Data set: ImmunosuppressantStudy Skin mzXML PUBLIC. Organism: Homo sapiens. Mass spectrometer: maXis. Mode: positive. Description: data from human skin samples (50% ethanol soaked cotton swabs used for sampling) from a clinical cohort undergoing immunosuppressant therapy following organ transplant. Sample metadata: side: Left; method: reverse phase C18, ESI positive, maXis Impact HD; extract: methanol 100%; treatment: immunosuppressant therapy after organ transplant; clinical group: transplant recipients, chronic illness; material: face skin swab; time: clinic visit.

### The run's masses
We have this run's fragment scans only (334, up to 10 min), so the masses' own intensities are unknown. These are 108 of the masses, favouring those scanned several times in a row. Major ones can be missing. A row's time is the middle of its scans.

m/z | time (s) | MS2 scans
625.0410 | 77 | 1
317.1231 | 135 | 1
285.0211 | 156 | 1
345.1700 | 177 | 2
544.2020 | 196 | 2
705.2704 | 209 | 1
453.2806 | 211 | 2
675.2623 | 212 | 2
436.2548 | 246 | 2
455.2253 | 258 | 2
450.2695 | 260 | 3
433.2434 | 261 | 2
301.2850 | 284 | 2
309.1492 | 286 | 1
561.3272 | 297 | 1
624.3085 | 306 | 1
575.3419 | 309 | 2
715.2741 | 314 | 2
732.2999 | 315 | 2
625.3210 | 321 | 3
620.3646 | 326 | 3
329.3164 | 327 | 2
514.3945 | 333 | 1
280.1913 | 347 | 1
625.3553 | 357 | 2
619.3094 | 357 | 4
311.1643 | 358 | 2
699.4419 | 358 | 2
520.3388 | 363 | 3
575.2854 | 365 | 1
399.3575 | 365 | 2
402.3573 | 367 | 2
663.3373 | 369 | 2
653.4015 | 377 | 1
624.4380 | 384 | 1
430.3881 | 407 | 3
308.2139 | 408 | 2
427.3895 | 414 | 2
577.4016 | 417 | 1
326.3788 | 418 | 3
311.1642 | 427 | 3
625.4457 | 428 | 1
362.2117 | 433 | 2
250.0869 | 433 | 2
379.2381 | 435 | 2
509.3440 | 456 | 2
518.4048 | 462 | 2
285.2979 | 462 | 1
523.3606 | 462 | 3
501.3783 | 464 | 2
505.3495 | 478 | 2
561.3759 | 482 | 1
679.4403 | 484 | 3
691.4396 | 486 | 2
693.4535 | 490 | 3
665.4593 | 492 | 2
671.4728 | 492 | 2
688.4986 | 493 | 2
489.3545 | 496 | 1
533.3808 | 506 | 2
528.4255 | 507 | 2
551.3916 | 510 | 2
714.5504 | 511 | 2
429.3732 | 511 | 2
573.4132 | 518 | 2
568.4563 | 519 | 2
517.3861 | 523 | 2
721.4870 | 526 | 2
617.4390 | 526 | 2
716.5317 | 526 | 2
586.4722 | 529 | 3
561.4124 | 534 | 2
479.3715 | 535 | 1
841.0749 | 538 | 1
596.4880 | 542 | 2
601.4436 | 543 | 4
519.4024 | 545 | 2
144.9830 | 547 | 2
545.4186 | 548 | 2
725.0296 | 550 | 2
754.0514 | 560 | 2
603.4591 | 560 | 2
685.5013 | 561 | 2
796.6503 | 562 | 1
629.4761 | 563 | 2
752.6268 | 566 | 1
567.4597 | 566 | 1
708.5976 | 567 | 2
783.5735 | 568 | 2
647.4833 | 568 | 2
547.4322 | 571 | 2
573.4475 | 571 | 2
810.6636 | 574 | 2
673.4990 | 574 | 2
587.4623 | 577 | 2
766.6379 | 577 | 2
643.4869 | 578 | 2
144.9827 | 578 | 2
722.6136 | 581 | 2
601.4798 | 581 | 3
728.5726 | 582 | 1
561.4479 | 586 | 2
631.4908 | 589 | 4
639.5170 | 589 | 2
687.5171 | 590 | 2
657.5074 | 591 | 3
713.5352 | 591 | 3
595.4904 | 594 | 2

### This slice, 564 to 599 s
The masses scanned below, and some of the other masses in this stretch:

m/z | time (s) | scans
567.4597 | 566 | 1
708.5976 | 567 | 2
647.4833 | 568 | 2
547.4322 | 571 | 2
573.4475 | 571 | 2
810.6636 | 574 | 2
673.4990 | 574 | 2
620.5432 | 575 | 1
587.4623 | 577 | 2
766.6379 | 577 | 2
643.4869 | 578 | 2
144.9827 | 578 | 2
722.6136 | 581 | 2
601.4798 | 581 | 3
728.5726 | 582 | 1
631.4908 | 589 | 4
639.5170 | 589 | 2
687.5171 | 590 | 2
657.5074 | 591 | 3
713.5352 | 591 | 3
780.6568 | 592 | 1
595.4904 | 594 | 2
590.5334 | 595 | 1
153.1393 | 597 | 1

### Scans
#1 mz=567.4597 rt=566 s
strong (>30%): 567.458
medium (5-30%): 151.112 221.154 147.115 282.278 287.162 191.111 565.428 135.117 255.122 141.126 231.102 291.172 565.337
Ion formula probably C32H64NaO6+. Another ion of the same compound would help confirm this.

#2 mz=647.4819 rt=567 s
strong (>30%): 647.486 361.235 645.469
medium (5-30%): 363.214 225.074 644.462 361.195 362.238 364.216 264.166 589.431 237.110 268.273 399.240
No annotation.

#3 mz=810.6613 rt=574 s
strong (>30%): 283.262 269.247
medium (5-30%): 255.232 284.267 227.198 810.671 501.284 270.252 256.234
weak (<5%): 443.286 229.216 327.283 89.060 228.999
Ion C44H92NO11+, likely [M+NH4]+ of C44H88O11; structure open. A better scan would help confirm this. Estimated probability 0.72.
Structure candidates for C44H88O11 [M+NH4]+, most likely first:
  CCCCCCCCCCCCCC(=O)OCCOCCOCCOCCOCCOCCOCCOCCOCCOCCCCCCCCCCCC (in silico) (10%)
  CCCCCCCCCCCCCCOCCOCCOCCOCCOCCOCCOCCOCCOCCOC(=O)CCCCCCCCCCC (in silico) (5%)
  none of these (85%)
Peak formulas, by exact mass:
  810.671 C44H92NO11+ precursor
  283.262 C18H35O2+
  269.247 C17H33O2+
  255.232 C16H31O2+

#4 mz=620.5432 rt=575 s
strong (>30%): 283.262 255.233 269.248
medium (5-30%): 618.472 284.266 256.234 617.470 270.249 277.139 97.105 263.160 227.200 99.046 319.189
Formula candidates: C35H74NO7+ 0.12.

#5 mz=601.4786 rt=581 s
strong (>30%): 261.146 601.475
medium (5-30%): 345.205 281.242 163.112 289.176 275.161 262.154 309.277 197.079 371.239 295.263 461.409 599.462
Fragments with one fitting formula: 163.112 C11H15O+.

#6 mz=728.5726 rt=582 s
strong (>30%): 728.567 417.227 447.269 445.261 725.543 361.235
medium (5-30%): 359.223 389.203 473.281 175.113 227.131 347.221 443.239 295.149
Unassigned.

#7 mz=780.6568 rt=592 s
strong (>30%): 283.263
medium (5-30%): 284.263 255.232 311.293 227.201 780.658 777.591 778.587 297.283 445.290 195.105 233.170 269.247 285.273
Unknown.

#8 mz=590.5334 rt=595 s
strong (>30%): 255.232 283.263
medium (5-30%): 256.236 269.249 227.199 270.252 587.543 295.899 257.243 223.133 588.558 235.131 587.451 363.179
Ion formula probably C34H72NO6+. A better scan would help confirm this. Estimated probability 0.77.
Peak formulas, by exact mass:
  283.263 C18H35O2+
  269.249 C17H33O2+
  255.232 C16H31O2+
  227.199 C14H27O2+
  223.133 C13H19O3+

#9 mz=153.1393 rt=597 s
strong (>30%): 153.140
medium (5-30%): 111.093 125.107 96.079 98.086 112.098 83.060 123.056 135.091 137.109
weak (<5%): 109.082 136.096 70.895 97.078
Ion formula C9H17N2+; adduct and structure open. A better scan would help confirm this.

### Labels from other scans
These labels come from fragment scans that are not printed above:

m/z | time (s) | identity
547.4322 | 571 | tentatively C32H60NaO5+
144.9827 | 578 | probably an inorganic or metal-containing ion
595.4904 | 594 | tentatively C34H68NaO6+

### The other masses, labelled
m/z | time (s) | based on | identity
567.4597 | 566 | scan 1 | tentatively C32H64NaO6+
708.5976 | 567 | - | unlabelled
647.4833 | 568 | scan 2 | unlabelled
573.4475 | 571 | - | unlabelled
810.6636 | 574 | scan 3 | probably C44H88O11 [M+NH4]+
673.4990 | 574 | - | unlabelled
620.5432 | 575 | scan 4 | unlabelled
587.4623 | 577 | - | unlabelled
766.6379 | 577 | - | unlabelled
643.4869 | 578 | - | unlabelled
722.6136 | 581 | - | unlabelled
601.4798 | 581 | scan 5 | unlabelled
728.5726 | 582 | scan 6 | unlabelled
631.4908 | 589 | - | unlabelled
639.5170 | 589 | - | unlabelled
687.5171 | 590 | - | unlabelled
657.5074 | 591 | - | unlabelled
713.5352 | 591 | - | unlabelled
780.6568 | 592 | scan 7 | unlabelled
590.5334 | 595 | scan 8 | tentatively C34H72NO6+
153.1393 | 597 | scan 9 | probably C9H17N2+